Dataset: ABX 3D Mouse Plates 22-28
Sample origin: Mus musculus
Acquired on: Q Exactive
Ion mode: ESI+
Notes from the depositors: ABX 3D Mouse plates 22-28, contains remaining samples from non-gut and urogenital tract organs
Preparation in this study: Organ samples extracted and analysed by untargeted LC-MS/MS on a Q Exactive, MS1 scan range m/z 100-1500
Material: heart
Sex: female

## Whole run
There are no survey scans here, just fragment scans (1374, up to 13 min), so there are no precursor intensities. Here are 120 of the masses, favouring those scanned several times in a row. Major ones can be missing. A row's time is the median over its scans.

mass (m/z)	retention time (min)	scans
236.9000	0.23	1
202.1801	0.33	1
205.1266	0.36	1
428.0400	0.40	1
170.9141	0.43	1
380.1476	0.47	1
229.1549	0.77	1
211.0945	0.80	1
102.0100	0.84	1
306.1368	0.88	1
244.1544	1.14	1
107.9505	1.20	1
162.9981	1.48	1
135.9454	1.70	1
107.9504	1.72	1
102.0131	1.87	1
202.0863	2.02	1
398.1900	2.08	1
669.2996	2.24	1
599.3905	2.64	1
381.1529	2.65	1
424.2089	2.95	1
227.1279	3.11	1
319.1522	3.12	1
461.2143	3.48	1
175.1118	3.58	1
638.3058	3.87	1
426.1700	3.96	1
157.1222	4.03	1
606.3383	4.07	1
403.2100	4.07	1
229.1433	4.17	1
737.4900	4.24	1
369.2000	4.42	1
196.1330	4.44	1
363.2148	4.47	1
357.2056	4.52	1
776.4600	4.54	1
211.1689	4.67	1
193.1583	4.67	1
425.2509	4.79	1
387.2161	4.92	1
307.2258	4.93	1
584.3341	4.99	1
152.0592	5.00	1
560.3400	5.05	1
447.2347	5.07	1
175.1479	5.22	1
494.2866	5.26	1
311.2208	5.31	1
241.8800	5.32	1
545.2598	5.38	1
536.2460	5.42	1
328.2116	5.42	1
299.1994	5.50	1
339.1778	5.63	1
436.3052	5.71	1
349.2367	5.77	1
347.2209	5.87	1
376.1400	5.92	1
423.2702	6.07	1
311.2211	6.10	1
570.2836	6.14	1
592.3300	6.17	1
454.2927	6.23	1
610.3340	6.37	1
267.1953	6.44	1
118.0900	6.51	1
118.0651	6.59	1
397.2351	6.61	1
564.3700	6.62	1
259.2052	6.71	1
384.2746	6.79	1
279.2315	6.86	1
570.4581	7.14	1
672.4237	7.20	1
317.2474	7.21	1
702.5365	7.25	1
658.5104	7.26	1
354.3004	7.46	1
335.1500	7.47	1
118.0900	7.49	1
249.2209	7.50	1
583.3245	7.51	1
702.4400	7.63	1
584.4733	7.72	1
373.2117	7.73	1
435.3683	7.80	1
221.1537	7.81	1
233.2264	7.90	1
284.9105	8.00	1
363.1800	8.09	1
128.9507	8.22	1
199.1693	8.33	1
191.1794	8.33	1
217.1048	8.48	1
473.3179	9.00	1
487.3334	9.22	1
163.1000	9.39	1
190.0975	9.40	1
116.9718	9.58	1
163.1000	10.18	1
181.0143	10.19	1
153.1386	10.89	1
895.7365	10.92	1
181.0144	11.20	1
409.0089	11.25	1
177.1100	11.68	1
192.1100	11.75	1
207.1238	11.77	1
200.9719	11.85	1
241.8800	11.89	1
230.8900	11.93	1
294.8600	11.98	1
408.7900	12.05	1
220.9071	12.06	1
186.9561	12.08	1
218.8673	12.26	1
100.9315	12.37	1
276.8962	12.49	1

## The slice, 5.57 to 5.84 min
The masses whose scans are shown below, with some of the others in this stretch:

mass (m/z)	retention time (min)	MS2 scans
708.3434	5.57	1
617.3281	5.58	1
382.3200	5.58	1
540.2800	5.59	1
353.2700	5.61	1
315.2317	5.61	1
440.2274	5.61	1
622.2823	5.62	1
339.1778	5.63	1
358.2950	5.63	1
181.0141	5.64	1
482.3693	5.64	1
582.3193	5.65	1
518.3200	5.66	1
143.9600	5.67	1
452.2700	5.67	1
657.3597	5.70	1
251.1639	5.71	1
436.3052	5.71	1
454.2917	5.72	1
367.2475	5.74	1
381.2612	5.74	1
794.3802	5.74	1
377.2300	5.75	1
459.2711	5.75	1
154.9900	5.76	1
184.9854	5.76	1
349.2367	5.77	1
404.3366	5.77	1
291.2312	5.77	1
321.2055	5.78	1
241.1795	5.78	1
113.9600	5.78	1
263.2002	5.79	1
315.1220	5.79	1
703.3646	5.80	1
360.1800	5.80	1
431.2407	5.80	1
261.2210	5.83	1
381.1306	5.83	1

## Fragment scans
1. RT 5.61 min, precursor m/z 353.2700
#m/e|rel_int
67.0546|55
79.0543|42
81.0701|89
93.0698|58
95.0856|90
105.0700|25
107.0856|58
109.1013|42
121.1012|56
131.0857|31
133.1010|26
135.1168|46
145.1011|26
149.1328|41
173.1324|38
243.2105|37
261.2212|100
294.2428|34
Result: Tentatively the lipid MG 18:3 (C21H36O4, [M+H]+). (p = 0.57).
Annotated peaks: 261.2212: C18H29O+ loss of C3H8O3; 243.2105: C18H27+; 173.1324: C13H17+; 149.1328: C11H17+; 145.1011: C11H13+; 135.1168: C10H15+; 133.1010: C10H13+; 131.0857: C10H11+; 121.1012: C9H13+; 109.1013: C8H13+; 107.0856: C8H11+; 105.0700: C8H9+; 95.0856: C7H11+; 93.0698: C7H9+; 81.0701: C6H9+; 79.0543: C6H7+; 67.0546: C5H7+

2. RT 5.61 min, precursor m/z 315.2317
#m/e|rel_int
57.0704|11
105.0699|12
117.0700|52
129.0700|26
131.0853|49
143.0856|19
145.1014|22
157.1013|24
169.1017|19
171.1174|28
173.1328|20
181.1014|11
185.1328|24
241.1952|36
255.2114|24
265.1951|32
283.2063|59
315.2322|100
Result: Ion formula C21H31O2+; adduct and structure open. (p = 1.00).
Annotated peaks: 315.2322: precursor; 283.2063: C20H27O+ loss of CH4O; 265.1951: C20H25+; 255.2114: C19H27+ loss of C2H4O2; 241.1952: C18H25+ loss of C3H6O2; 185.1328: C14H17+ loss of C7H14O2; 173.1328: C13H17+ loss of C8H14O2; 171.1174: C13H15+ loss of C8H16O2; 169.1017: C13H13+ loss of C8H18O2; 157.1013: C12H13+ loss of C9H18O2; 145.1014: C11H13+ loss of C10H18O2; 143.0856: C11H11+ loss of C10H20O2; 131.0853: C10H11+ loss of C11H20O2; 129.0700: C10H9+ loss of C11H22O2; 117.0700: C9H9+ loss of C12H22O2; 105.0699: C8H9+; 57.0704: C4H9+

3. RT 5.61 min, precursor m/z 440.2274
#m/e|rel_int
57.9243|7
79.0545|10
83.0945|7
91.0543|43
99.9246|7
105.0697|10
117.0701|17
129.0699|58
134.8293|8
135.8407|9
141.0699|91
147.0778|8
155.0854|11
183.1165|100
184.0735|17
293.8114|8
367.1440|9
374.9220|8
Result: Best ion formula, uncertain: C22H34NO8+. (p = 0.75).
Annotated peaks: 183.1165: C14H15+; 155.0854: C12H11+; 141.0699: C11H9+; 129.0699: C10H9+; 117.0701: C9H9+; 105.0697: C8H9+; 91.0543: C7H7+; 79.0545: C6H7+

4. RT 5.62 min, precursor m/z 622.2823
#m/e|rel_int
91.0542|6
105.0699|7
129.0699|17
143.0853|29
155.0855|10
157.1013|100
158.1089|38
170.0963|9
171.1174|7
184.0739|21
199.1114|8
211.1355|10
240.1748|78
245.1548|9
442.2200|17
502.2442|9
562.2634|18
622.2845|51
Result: Losses from the precursor: C2H4O2 to 562.2634, C6H12O6 to 442.2200. Fragments with one fitting formula: 171.1174 C13H15+, 170.0963 C12H12N+, 157.1013 C12H13+, 155.0855 C12H11+, 143.0853 C11H11+, 129.0699 C10H9+, 105.0699 C8H9+, 91.0542 C7H7+. No confident formula. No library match.

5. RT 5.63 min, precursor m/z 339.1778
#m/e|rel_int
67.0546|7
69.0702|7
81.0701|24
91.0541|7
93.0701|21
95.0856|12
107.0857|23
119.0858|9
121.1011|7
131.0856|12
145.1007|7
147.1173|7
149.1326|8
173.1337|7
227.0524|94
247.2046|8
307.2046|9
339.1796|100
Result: Ion C16H28NaO6+, likely [M+Na]+ of C16H28O6; structure open. This scan alone may not settle the call. (p = 0.87).
Annotated peaks: 339.1796: precursor; 227.0524: C8H12NaO6+ loss of C8H16; 149.1326: C11H17+ loss of C5H11NaO6; 147.1173: C11H15+; 145.1007: C11H13+; 131.0856: C10H11+; 121.1011: C9H13+; 119.0858: C9H11+; 107.0857: C8H11+; 95.0856: C7H11+; 93.0701: C7H9+; 91.0541: C7H7+; 81.0701: C6H9+; 69.0702: C5H9+; 67.0546: C5H7+

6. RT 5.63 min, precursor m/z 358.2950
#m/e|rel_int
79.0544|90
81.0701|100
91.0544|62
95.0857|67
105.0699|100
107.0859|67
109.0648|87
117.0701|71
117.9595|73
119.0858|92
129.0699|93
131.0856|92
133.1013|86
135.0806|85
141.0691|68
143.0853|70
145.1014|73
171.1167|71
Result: Best ion formula, uncertain: C20H40NO4+. (p = 0.53).
Annotated peaks: 171.1167: C13H15+; 145.1014: C11H13+; 143.0853: C11H11+; 141.0691: C11H9+; 135.0806: C9H11O+; 133.1013: C10H13+; 131.0856: C10H11+; 129.0699: C10H9+; 119.0858: C9H11+; 117.0701: C9H9+; 109.0648: C7H9O+; 107.0859: C8H11+; 105.0699: C8H9+; 95.0857: C7H11+; 91.0544: C7H7+; 81.0701: C6H9+; 79.0544: C6H7+

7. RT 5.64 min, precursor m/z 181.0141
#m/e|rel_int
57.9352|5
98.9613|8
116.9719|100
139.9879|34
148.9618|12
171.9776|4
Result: Likely inorganic or metal-containing ion. (p = 0.80)

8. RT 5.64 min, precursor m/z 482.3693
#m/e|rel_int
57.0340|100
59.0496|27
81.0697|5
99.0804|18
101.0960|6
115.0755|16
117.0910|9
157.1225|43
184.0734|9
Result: Ion C24H52NO8+, likely [M+NH4]+ of C24H48O8; structure open. (p = 0.88).
Annotated peaks: 157.1225: C9H17O2+; 117.0910: C6H13O2+; 115.0755: C6H11O2+; 101.0960: C6H13O+; 99.0804: C6H11O+; 81.0697: C6H9+; 59.0496: C3H7O+; 57.0340: C3H5O+
Structure candidates for C24H48O8 [M+NH4]+, most likely first: C=CCOCC(C)OCC(C)OCC(C)OCC(C)OCC(C)OCC(C)OCC(C)O (in silico): 22%; something else: 78%

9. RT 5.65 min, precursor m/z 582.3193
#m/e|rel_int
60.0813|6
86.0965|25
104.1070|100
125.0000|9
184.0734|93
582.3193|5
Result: Best ion formula, uncertain: C30H49NO8P+. (p = 0.76).
Annotated peaks: 582.3193: precursor; 184.0734: C5H15NO4P+; 125.0000: C2H6O4P+; 104.1070: C5H14NO+; 86.0965: C5H12N+; 60.0813: C3H10N+

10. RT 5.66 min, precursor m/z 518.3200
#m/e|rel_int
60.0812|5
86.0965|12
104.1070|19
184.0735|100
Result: Fragments with one fitting formula: 104.1070 C5H14NO+, 86.0965 C5H12N+. Tentative formulas, best first: C24H50NNaO7P+, score 0.21. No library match.

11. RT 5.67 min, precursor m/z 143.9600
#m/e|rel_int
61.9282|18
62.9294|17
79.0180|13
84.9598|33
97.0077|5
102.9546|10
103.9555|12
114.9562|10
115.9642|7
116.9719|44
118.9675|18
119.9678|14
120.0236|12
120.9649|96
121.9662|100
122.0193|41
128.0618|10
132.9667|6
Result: Likely inorganic or metal-containing ion. (p = 0.80)

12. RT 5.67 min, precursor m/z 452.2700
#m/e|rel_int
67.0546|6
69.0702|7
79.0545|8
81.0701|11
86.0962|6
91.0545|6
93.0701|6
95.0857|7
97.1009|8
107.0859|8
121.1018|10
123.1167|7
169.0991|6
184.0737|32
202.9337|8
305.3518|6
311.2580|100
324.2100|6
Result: Fragments with one fitting formula: 123.1167 C9H15+, 121.1018 C9H13+, 107.0859 C8H11+, 97.1009 C7H13+, 95.0857 C7H11+, 93.0701 C7H9+, 91.0545 C7H7+, 86.0962 C5H12N+, 81.0701 C6H9+, 79.0545 C6H7+, 69.0702 C5H9+, 67.0546 C5H7+. No confident formula. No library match.

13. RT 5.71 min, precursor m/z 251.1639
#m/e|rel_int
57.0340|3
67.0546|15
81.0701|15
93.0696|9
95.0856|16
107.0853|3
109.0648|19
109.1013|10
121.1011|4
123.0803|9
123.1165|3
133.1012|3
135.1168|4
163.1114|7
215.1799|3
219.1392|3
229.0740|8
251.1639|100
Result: Ion formula C15H23O3+; adduct and structure open. (p = 0.99).
Annotated peaks: 251.1639: precursor; 163.1114: C11H15O+ loss of C4H8O2; 135.1168: C10H15+ loss of C5H8O3; 133.1012: C10H13+ loss of C5H10O3; 123.1165: C9H15+ loss of C6H8O3; 123.0803: C8H11O+ loss of C7H12O2; 121.1011: C9H13+ loss of C6H10O3; 109.1013: C8H13+ loss of C7H10O3; 109.0648: C7H9O+ loss of C8H14O2; 107.0853: C8H11+ loss of C7H12O3; 95.0856: C7H11+ loss of C8H12O3; 93.0696: C7H9+ loss of C8H14O3; 81.0701: C6H9+ loss of C9H14O3; 67.0546: C5H7+ loss of C10H16O3; 57.0340: C3H5O+ loss of C12H18O2

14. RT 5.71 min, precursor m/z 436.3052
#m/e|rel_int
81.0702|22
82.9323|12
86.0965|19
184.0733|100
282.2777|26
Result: Fragments with one fitting formula: 86.0965 C5H12N+, 81.0702 C6H9+. No confident formula. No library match.

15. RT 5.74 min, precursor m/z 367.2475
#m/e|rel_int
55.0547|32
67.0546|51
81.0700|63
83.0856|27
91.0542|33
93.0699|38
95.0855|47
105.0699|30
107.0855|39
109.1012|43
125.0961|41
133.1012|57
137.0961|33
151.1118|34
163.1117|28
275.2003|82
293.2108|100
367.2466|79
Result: Ion formula C21H35O5+; adduct and structure open. (p = 0.99).
Annotated peaks: 367.2466: precursor; 293.2108: C18H29O3+ loss of C3H6O2; 275.2003: C18H27O2+ loss of C3H8O3; 163.1117: C11H15O+; 151.1118: C10H15O+; 137.0961: C9H13O+; 133.1012: C10H13+; 125.0961: C8H13O+; 109.1012: C8H13+; 107.0855: C8H11+; 105.0699: C8H9+; 95.0855: C7H11+; 93.0699: C7H9+; 91.0542: C7H7+; 83.0856: C6H11+; 81.0700: C6H9+; 67.0546: C5H7+; 55.0547: C4H7+

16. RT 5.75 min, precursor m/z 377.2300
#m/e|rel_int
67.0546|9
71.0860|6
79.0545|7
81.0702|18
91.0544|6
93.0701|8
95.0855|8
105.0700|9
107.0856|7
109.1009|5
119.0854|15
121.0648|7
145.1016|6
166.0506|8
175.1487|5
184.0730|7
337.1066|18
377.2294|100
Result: Fragments with one fitting formula: 145.1016 C11H13+, 121.0648 C8H9O+, 119.0854 C9H11+, 109.1009 C8H13+, 107.0856 C8H11+, 105.0700 C8H9+, 95.0855 C7H11+, 93.0701 C7H9+, 91.0544 C7H7+, 81.0702 C6H9+, 79.0545 C6H7+, 71.0860 C5H11+, 67.0546 C5H7+. No confident formula. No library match.

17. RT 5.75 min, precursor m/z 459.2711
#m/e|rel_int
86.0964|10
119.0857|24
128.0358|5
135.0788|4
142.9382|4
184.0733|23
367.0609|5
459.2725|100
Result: Fragments with one fitting formula: 119.0857 C9H11+, 86.0964 C5H12N+. No confident formula. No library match.

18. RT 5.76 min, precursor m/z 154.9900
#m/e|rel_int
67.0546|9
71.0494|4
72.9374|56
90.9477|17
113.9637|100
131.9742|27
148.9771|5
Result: Likely inorganic or metal-containing ion. (p = 0.80)

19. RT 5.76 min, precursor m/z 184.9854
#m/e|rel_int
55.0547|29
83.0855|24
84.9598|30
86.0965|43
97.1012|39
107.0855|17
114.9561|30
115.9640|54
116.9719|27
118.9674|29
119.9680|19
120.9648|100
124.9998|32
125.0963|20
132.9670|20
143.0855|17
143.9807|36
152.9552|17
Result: Likely inorganic or metal-containing ion. This scan alone may not settle the call. (p = 0.78)

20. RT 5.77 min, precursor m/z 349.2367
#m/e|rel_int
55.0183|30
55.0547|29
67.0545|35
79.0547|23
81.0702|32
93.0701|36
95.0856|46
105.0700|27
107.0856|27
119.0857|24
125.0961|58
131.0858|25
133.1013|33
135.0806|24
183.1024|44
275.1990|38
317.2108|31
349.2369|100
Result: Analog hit: FA 18:3;O2 | [M+H-H2O]+ | delta +56.0262 | +C3H4O. Ion formula C21H33O4+. Treat the relationship as a lead only.
Annotated peaks: 349.2369: precursor; 135.0806: C9H11O+; 133.1013: C10H13+; 131.0858: C10H11+; 125.0961: C8H13O+; 119.0857: C9H11+; 107.0856: C8H11+; 105.0700: C8H9+; 95.0856: C7H11+; 93.0701: C7H9+; 81.0702: C6H9+; 79.0547: C6H7+; 67.0545: C5H7+; 55.0547: C4H7+; 55.0183: C3H3O+

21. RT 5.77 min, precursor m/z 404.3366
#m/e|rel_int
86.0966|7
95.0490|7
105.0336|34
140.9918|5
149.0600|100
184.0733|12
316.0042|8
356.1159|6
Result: Tentative formulas, best first: C22H46NO5+, score 0.79. Assuming C22H46NO5+: assigned product ions: 149.0600 C9H9O2+, 105.0336 C7H5O+, 95.0490 C6H7O+. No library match.

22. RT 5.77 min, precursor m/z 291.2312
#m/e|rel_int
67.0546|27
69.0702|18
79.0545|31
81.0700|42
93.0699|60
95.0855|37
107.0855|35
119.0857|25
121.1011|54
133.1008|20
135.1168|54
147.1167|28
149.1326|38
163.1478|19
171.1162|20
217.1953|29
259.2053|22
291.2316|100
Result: Ion formula C19H31O2+; adduct and structure open. (p = 1.00).
Annotated peaks: 291.2316: precursor; 259.2053: C18H27O+ loss of CH4O; 217.1953: C16H25+ loss of C3H6O2; 163.1478: C12H19+ loss of C7H12O2; 149.1326: C11H17+ loss of C8H14O2; 147.1167: C11H15+ loss of C8H16O2; 135.1168: C10H15+ loss of C9H16O2; 133.1008: C10H13+ loss of C9H18O2; 121.1011: C9H13+ loss of C10H18O2; 119.0857: C9H11+ loss of C10H20O2; 107.0855: C8H11+ loss of C11H20O2; 95.0855: C7H11+ loss of C12H20O2; 93.0699: C7H9+ loss of C12H22O2; 81.0700: C6H9+; 79.0545: C6H7+; 69.0702: C5H9+; 67.0546: C5H7+

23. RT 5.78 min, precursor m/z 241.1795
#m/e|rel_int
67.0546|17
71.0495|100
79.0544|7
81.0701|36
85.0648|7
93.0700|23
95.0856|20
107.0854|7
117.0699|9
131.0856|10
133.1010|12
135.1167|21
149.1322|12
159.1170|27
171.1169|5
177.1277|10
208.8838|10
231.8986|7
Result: Ion C14H25O3+, likely [M+H]+ of C14H24O3; structure open. (p = 0.86).
Annotated peaks: 177.1277: C12H17O+; 171.1169: C13H15+; 159.1170: C12H15+; 149.1322: C11H17+ loss of C3H8O3; 135.1167: C10H15+ loss of C4H10O3; 131.0856: C10H11+; 117.0699: C9H9+; 107.0854: C8H11+ loss of C6H14O3; 95.0856: C7H11+ loss of C7H14O3; 93.0700: C7H9+ loss of C7H16O3; 85.0648: C5H9O+ loss of C9H16O2; 81.0701: C6H9+ loss of C8H16O3; 79.0544: C6H7+ loss of C8H18O3; 71.0495: C4H7O+ loss of C10H18O2; 67.0546: C5H7+ loss of C9H18O3
Structure candidates for C14H24O3 [M+H]+, most likely first: methyl 12-methoxydodeca-9,11-dienoate, COC=CC=CCCCCCCCC(=O)OC: 21%; something else: 79%

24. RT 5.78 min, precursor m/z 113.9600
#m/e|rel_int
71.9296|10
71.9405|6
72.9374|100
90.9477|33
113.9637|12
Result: Likely inorganic or metal-containing ion. (p = 0.80)

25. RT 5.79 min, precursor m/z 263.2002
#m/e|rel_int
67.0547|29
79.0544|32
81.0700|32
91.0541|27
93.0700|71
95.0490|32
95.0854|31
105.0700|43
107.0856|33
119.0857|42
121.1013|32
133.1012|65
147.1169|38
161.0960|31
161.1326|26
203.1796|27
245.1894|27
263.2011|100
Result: Tentatively the lipid FA 17:3;O (C17H28O3, [M+H-H2O]+). (p = 0.68).
Annotated peaks: 263.2011: precursor; 245.1894: C17H25O+ loss of H2O; 203.1796: C15H23+ loss of C2H4O2; 161.1326: C12H17+ loss of C5H10O2; 161.0960: C11H13O+ loss of C6H14O; 147.1169: C11H15+ loss of C6H12O2; 133.1012: C10H13+ loss of C7H14O2; 121.1013: C9H13+ loss of C8H14O2; 119.0857: C9H11+ loss of C8H16O2; 107.0856: C8H11+ loss of C9H16O2; 105.0700: C8H9+ loss of C9H18O2; 95.0854: C7H11+ loss of C10H16O2; 95.0490: C6H7O+ loss of C11H20O; 93.0700: C7H9+ loss of C10H18O2; 91.0541: C7H7+ loss of C10H20O2; 81.0700: C6H9+ loss of C11H18O2; 79.0544: C6H7+ loss of C11H20O2; 67.0547: C5H7+ loss of C12H20O2

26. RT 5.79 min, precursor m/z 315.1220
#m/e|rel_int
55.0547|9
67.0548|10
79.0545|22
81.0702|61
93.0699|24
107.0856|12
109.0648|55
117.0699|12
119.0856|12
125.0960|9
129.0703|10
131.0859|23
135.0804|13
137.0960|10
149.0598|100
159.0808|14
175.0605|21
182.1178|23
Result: Best ion formula, uncertain: C18H19O5+. (p = 0.56).
Annotated peaks: 175.0605: C7H11O5+ loss of C11H8; 159.0808: C11H11O+ loss of C7H8O4; 149.0598: C9H9O2+ loss of C9H10O3; 137.0960: C9H13O+ loss of C9H6O4; 135.0804: C9H11O+ loss of C9H8O4; 131.0859: C10H11+ loss of C8H8O5; 129.0703: C10H9+ loss of C8H10O5; 125.0960: C8H13O+ loss of C10H6O4; 119.0856: C9H11+ loss of C9H8O5; 117.0699: C9H9+ loss of C9H10O5; 109.0648: C7H9O+; 107.0856: C8H11+; 93.0699: C7H9+; 81.0702: C6H9+; 79.0545: C6H7+; 67.0548: C5H7+; 55.0547: C4H7+

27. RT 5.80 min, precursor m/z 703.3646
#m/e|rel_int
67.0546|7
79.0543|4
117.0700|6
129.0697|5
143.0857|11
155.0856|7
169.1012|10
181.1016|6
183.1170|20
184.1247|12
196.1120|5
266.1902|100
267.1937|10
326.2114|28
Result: Fragments with one fitting formula: 169.1012 C13H13+, 155.0856 C12H11+, 143.0857 C11H11+, 129.0697 C10H9+, 117.0700 C9H9+, 67.0546 C5H7+. No confident formula. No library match.

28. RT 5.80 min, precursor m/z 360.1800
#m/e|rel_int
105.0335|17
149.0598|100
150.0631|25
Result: Best ion formula, uncertain: C20H26NO5+. (p = 0.53).
Annotated peaks: 149.0598: C9H9O2+; 105.0335: C7H5O+

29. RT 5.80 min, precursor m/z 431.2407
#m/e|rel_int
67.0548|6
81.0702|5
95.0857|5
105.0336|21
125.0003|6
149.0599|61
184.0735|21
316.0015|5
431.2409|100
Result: Fragments with one fitting formula: 95.0857 C7H11+, 81.0702 C6H9+, 67.0548 C5H7+. Tentative formulas, best first: C18H40O9P+, score 0.41; C23H36NaO6+, score 0.14. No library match.

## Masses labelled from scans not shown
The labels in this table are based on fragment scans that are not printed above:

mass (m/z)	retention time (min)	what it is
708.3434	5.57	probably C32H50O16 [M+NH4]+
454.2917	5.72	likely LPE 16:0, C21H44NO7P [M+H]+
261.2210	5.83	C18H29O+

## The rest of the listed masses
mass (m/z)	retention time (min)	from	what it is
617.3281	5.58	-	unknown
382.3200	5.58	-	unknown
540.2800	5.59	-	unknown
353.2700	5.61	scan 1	tentatively MG 18:3, C21H36O4 [M+H]+
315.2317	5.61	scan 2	C21H31O2+
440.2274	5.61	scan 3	tentatively C22H34NO8+
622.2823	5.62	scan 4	unknown
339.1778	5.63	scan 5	probably C16H28O6 [M+Na]+
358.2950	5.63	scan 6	tentatively C20H40NO4+
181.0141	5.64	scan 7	probably an inorganic or metal-containing ion
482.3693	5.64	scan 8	probably C24H48O8 [M+NH4]+
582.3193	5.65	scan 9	tentatively C30H49NO8P+
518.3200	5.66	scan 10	unknown
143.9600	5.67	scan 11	probably an inorganic or metal-containing ion
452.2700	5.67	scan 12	unknown
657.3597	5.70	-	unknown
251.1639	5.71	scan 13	C15H23O3+
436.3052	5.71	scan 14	unknown
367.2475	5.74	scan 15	C21H35O5+
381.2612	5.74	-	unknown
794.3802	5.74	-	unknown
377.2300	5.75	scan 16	unknown
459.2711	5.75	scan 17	unknown
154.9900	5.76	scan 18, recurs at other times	probably an inorganic or metal-containing ion (perhaps background, or a peak's tail)
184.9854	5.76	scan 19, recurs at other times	probably an inorganic or metal-containing ion (perhaps background, or a peak's tail)
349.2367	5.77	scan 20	C21H33O4+
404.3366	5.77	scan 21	unknown
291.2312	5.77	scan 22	C19H31O2+
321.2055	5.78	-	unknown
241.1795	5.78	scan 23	probably C14H24O3 [M+H]+
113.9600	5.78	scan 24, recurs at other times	probably an inorganic or metal-containing ion (perhaps background, or a peak's tail)
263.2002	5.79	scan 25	tentatively FA 17:3;O, C17H28O3 [M+H-H2O]+
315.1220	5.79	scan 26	tentatively C18H19O5+
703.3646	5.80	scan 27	unknown
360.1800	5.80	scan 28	tentatively C20H26NO5+
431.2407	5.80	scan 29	unknown
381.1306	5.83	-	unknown